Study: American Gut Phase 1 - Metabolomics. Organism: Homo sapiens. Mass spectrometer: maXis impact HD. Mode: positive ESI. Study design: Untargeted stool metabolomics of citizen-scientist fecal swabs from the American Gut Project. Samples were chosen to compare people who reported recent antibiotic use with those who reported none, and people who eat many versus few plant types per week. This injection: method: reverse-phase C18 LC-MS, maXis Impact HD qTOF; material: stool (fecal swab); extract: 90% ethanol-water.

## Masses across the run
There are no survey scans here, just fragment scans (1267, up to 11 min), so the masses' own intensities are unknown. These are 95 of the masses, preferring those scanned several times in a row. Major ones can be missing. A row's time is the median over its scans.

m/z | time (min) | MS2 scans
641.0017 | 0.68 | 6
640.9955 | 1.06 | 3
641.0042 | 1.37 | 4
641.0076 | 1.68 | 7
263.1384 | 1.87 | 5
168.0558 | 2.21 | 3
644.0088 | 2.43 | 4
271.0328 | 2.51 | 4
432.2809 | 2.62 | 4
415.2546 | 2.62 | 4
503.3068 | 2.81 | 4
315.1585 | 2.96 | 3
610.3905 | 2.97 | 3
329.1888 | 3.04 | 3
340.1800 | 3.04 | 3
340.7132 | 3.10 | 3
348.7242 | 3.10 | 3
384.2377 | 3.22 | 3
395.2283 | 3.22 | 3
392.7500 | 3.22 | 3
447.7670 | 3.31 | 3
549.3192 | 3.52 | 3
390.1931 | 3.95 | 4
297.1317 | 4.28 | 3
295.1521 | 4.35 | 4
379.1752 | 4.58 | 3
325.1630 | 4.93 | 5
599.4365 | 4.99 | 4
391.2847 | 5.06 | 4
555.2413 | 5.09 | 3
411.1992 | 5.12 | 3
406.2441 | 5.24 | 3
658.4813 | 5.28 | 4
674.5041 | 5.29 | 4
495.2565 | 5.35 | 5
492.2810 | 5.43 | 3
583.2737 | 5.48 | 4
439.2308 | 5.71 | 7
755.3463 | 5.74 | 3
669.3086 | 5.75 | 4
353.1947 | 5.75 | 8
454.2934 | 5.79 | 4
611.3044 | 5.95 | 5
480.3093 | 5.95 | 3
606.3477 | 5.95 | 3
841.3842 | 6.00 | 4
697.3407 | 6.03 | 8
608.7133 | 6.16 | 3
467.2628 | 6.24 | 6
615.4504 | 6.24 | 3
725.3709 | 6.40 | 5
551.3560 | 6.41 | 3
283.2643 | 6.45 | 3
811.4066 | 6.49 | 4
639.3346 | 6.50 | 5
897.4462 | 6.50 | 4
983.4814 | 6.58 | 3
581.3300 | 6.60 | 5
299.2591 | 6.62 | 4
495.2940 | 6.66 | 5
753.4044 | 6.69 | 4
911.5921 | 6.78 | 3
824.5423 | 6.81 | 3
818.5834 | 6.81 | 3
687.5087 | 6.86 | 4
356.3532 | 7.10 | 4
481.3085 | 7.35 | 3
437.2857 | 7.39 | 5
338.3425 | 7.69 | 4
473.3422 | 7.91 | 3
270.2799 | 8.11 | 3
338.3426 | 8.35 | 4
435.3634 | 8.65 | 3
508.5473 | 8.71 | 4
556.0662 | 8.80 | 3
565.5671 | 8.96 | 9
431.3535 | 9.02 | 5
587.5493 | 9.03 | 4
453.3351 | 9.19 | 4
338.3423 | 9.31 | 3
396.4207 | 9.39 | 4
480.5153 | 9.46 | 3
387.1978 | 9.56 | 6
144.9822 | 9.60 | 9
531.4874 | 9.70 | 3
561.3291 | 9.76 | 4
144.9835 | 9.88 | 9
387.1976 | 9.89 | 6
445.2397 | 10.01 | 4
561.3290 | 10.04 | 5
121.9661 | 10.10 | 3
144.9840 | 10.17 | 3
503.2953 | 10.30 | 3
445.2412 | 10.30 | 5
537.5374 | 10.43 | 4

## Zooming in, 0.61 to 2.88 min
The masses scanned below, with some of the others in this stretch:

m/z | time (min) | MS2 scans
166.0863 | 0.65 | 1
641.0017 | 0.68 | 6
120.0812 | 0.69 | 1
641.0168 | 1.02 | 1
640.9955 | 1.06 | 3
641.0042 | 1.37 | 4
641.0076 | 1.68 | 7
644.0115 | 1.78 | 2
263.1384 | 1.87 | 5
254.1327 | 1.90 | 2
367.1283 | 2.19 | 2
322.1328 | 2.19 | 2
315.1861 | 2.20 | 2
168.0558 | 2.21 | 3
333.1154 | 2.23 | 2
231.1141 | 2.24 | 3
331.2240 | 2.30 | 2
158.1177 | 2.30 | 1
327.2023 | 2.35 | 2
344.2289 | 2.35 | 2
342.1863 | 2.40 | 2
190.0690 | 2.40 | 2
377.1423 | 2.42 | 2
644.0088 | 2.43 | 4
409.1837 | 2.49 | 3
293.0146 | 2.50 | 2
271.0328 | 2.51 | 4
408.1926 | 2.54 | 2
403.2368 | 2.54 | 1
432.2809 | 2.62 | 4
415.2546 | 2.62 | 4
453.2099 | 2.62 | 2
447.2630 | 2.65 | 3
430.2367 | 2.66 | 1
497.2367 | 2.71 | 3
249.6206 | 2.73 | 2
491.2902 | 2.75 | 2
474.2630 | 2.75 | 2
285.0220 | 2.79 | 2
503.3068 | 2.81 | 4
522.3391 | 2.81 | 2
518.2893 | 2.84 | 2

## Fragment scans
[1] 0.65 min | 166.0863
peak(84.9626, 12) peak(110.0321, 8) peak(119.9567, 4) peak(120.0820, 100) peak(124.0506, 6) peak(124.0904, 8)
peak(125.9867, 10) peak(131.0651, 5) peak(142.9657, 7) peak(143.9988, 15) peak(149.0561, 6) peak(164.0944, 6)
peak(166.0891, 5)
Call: Ion formula C9H12NO2+; adduct and structure open.

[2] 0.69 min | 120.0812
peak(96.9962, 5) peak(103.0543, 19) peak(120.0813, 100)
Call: Ion formula C8H10N+; adduct and structure open. This scan alone may not settle the call. Estimated probability 0.94.
Fragment ions:
103.0543 = C8H7+
120.0813 = C8H10N+ (precursor)

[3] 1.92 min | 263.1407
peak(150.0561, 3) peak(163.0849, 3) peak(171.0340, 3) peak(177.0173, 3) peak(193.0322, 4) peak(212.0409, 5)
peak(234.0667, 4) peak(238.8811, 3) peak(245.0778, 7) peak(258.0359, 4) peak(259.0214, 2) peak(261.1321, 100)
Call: Tentative composition C11H23N2O3S+. This scan alone may not settle the call.

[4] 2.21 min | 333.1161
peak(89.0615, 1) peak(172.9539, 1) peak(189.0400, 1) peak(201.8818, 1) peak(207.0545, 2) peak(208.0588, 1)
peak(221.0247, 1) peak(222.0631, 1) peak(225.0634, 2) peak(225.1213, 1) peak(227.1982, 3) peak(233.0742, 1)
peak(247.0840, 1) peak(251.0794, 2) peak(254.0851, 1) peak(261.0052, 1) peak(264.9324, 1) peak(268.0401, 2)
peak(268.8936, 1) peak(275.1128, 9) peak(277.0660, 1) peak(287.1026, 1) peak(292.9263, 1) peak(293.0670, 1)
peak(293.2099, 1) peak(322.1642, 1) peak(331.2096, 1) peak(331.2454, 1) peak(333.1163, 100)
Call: Tentative composition C12H22NaO9+. This scan alone may not settle the call.

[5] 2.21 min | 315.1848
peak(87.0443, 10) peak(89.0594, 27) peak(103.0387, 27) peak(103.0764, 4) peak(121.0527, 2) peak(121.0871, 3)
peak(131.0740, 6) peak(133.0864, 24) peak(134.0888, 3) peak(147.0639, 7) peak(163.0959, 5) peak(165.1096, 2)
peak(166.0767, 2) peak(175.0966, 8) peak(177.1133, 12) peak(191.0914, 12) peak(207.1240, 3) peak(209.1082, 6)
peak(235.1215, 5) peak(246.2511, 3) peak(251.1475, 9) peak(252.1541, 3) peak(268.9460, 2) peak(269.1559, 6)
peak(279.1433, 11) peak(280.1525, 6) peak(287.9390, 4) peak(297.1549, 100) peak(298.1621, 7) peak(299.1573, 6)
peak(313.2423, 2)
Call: Probably not a sample metabolite as such: magnesium adduct ion, MgC15H31O3S+. Estimated probability 0.50.

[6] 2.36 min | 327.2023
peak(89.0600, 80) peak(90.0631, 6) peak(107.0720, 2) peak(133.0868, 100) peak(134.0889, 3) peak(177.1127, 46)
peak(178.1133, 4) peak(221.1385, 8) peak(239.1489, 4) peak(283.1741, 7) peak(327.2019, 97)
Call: Ion formula C14H31O8+; adduct and structure open. Estimated probability 1.00. Class: Organooxygen compounds.
Fragment ions:
89.0600 = C4H9O2+
177.1127 = C8H17O4+
221.1385 = C10H21O5+
283.1741 = C12H27O7+
327.2019 = C14H31O8+ (precursor)

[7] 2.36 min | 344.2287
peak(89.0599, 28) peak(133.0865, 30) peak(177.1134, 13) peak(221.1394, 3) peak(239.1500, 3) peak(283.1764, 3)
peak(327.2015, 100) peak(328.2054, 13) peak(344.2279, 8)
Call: [M+NH4]+ of C14H30O8: heptaethylene glycol, OCCOCCOCCOCCOCCOCCOCCO. Estimated probability 0.97.
Candidates for C14H30O8 [M+NH4]+, with the chance of each:
heptaethylene glycol, OCCOCCOCCOCCOCCOCCOCCO, p=97%
other, p=3%
Fragment ions:
89.0599 = C4H9O2+
133.0865 = C6H13O3+
177.1134 = C11H15NO+•
327.2015 = C14H31O8+
344.2279 = C14H34NO8+ (precursor)

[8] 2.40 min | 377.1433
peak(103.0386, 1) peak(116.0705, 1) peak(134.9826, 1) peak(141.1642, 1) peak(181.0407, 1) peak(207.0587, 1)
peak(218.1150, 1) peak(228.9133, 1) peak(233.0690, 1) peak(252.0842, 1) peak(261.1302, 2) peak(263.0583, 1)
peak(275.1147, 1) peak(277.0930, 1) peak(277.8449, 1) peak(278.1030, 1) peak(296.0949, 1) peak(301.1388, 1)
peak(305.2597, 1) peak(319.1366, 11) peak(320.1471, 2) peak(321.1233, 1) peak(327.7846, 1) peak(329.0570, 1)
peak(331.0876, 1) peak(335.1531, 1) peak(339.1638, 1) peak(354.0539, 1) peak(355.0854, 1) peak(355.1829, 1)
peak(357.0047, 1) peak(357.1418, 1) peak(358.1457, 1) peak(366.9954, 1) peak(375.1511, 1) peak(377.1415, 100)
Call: Tentative composition C14H26NaO10+. This scan alone may not settle the call. Estimated probability 0.90.
Fragment ions:
103.0386 = C4H7O3+
141.1642 = C10H21+
261.1302 = C10H22NaO6+
277.0930 = C11H17O8+
377.1415 = C14H26NaO10+ (precursor)

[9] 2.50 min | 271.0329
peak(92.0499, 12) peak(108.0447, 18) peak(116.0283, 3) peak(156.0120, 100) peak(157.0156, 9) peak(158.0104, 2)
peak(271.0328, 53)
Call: Neutral formula C9H10N4O2S2 ([M+H]+); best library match sulfamethizole, SMILES Cc1nnc(NS(=O)(=O)c2ccc(N)cc2)s1. No standard was run, so an isomer is possible.
Fragment ions:
92.0499 = C6H6N+
108.0447 = C6H6NO+
116.0283 = C3H6N3S+
156.0120 = C6H6NO2S+
271.0328 = C9H11N4O2S2+ (precursor)

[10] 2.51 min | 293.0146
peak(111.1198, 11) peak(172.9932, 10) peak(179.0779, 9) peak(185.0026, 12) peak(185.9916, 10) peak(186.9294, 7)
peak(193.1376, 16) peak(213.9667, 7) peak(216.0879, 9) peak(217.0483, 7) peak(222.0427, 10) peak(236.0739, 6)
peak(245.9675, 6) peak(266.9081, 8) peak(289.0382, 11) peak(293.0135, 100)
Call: Comes out with scan 9, and together they fit one molecule, C9H10N4O2S2, as [M+H]+ there and [M+Na]+ here. The ion is then C9H10N4NaO2S2+.

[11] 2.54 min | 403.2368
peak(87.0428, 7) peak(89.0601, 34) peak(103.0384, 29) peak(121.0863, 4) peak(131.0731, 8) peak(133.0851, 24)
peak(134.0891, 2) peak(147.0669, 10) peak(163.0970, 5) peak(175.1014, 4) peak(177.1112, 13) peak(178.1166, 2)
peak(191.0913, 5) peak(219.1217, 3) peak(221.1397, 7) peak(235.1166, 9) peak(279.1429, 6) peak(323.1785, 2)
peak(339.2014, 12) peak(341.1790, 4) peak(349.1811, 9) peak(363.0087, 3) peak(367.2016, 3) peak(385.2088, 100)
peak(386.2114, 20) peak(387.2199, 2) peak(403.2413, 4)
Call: Probably not a sample metabolite as such: magnesium adduct ion, MgC14H36N4O6Na+. Estimated probability 0.73.

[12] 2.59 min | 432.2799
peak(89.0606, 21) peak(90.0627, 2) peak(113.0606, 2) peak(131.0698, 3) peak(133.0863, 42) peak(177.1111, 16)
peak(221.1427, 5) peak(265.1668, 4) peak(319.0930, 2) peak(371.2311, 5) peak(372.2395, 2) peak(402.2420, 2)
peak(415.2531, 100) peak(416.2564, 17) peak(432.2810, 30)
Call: Tentatively Nonaethylene glycol, OCCOCCOCCOCCOCCOCCOCCOCCOCCO (C18H38O10, [M+NH4]+). This ion alone may not settle the call. Estimated probability 0.55.
Fragment ions:
133.0863 = C6H13O3+
177.1111 = C8H17O4+
415.2531 = C18H39O10+
432.2810 = C18H42NO10+ (precursor)

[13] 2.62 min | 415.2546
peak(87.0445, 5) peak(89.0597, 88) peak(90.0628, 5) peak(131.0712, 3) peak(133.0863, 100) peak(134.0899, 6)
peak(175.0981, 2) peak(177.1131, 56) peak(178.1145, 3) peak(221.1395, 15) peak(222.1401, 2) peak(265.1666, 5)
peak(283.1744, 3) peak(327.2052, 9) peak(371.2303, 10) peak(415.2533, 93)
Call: Appears at about the same time as scan 12, and together they fit one molecule, C18H38O10, as [M+NH4]+ there and [M+H]+ here. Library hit: Nonaethylene glycol; C18H38O10; [M+H]+; OCCOCCOCCOCCOCCOCCOCCOCCOCCO. Class: Organooxygen compounds.
Fragment ions:
87.0445 = C4H7O2+
89.0597 = C4H9O2+
133.0863 = C6H13O3+
283.1744 = C12H27O7+
415.2533 = C18H39O10+ (precursor)

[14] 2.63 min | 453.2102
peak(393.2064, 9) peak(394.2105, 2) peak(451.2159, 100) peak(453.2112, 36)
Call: Elutes with scan 13, and the two masses fit one molecule, C18H38O10, as [M+H]+ there and [M+K]+ here. So this ion is probably C18H38KO10+.

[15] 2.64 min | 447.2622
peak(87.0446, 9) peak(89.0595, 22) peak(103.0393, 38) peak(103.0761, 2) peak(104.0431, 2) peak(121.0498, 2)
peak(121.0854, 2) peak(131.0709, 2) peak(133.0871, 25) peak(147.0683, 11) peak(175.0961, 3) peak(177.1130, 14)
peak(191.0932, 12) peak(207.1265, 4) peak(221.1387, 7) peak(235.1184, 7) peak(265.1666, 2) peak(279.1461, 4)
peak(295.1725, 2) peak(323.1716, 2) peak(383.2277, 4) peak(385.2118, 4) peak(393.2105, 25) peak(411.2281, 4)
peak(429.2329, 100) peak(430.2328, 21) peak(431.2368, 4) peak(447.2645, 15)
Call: Low-mass fragments fit 103.0393 C4H7O3+, 89.0595 C4H9O2+, 87.0446 C4H7O2+. Often a marker: 89.0595 (polyethylene glycol unit); isomers are possible.

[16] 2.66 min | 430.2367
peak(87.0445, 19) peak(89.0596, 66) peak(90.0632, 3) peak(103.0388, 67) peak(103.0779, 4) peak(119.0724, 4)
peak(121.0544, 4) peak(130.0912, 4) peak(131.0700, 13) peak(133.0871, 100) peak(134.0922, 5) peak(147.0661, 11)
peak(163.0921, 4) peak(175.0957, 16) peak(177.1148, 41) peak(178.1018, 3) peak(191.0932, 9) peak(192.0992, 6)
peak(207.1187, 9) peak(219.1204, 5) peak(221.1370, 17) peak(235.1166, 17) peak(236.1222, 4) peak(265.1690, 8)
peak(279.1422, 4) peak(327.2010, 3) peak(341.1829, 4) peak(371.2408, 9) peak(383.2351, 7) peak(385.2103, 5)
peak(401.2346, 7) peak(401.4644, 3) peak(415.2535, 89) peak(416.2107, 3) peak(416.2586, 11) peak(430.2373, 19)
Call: Low-mass fragments fit 103.0388 C4H7O3+, 89.0596 C4H9O2+, 87.0445 C4H7O2+. Often a marker: 89.0596 (polyethylene glycol unit); isomers are possible.

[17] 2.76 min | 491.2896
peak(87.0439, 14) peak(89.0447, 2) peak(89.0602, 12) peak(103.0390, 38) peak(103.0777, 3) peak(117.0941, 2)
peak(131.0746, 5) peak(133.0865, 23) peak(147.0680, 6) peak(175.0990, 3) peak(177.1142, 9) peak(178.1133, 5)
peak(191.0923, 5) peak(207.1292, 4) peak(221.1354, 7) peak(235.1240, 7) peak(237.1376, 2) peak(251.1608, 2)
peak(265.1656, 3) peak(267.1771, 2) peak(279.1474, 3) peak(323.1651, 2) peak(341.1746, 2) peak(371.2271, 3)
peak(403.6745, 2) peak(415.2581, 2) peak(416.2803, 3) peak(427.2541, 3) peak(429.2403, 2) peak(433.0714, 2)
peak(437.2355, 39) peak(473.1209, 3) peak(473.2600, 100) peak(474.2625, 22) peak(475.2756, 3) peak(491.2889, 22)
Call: Tentative composition C28H44O5P+. The call may need more than this one scan.

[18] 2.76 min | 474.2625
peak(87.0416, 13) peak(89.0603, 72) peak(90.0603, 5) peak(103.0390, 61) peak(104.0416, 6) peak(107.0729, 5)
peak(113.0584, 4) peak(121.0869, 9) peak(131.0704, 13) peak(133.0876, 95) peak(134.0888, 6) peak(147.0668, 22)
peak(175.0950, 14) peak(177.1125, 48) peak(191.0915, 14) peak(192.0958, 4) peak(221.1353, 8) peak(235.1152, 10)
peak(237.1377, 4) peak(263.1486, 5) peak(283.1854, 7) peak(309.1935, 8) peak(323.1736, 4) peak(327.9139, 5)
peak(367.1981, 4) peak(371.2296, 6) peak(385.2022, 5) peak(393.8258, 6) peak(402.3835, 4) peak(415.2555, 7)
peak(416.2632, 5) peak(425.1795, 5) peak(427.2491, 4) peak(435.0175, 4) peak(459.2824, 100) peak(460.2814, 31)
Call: Low-mass fragments fit 131.0704 C6H11O3+, 103.0390 C4H7O3+, 89.0603 C4H9O2+. Often a marker: 89.0603 (polyethylene glycol unit); isomers are possible.

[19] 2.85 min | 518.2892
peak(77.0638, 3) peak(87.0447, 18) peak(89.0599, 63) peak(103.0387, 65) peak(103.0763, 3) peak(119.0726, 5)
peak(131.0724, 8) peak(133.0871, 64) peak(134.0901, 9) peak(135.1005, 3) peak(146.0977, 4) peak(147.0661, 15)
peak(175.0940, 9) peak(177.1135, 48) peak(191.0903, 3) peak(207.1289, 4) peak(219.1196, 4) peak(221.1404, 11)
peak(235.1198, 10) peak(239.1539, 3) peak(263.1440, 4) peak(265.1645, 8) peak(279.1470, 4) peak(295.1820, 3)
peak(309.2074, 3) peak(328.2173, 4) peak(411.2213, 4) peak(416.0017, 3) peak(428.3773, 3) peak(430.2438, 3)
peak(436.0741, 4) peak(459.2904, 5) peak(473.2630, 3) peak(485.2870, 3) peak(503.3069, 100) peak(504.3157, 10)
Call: Low-mass fragments fit 103.0387 C4H7O3+, 89.0599 C4H9O2+, 87.0447 C4H7O2+. Often a marker: 89.0599 (polyethylene glycol unit); isomers are possible.

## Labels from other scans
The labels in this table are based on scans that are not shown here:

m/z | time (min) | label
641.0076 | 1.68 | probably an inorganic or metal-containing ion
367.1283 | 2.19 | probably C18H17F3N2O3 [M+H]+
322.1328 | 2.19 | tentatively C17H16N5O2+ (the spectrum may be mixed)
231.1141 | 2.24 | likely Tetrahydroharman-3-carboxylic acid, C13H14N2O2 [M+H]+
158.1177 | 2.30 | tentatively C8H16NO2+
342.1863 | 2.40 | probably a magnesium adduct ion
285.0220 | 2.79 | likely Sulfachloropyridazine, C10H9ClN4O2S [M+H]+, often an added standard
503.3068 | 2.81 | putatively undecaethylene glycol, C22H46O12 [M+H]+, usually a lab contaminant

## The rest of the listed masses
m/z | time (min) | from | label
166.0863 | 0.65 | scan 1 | probably C9H12NO2+
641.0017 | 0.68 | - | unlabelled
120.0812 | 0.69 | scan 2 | probably C8H10N+
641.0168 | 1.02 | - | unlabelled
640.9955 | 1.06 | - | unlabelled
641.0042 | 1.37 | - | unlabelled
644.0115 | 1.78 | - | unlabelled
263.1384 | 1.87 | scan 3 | tentatively C11H23N2O3S+
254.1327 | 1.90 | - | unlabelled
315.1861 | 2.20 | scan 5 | probably a magnesium adduct ion, in a PEG-type series, so probably a contaminant
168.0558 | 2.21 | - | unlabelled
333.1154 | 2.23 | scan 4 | tentatively C12H22NaO9+
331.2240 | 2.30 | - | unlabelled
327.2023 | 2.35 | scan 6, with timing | probably [M+H]+ of the molecule that gives 344.2289 (heptaethylene glycol), usually a lab contaminant
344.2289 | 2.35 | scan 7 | heptaethylene glycol, C14H30O8 [M+NH4]+, usually a lab contaminant
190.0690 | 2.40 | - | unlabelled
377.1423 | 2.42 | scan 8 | tentatively C14H26NaO10+
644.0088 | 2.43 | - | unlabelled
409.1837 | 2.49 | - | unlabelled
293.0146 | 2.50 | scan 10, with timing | probably [M+Na]+ of the molecule that gives 271.0328 (putatively sulfamethizole), often an added standard
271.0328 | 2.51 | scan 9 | putatively sulfamethizole, C9H10N4O2S2 [M+H]+, often an added standard
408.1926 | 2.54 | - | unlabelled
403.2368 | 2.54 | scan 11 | probably a magnesium adduct ion, in a PEG-type series, so probably a contaminant
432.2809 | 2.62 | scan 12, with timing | probably [M+NH4]+ of the molecule that gives 415.2546 (putatively Nonaethylene glycol), usually a lab contaminant
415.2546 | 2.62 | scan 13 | putatively Nonaethylene glycol, C18H38O10 [M+H]+, usually a lab contaminant
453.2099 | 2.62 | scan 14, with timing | probably [M+K]+ of the molecule that gives 415.2546 (putatively Nonaethylene glycol), usually a lab contaminant
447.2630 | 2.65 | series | likely a PEG-type polymer or detergent, one of a series with steps of C2H4O
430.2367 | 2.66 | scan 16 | unlabelled
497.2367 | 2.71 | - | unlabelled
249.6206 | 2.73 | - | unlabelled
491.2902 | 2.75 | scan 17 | tentatively C28H44O5P+, in a PEG-type series, so probably a contaminant
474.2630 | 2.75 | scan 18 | unlabelled
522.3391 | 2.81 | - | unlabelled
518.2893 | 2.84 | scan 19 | unlabelled

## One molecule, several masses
- At 2.35 min, 2 masses probably come from one molecule, heptaethylene glycol (C14H30O8), usually a lab contaminant: 344.2289 [M+NH4]+ and 327.2023 [M+H]+.
- At 2.51 min, 2 masses probably come from one molecule, putatively sulfamethizole (C9H10N4O2S2), often an added standard: 271.0328 [M+H]+ and 293.0146 [M+Na]+.
- At 2.62 min, 3 masses probably come from one molecule, putatively Nonaethylene glycol (C18H38O10), usually a lab contaminant: 415.2546 [M+H]+, 432.2809 [M+NH4]+ and 453.2099 [M+K]+.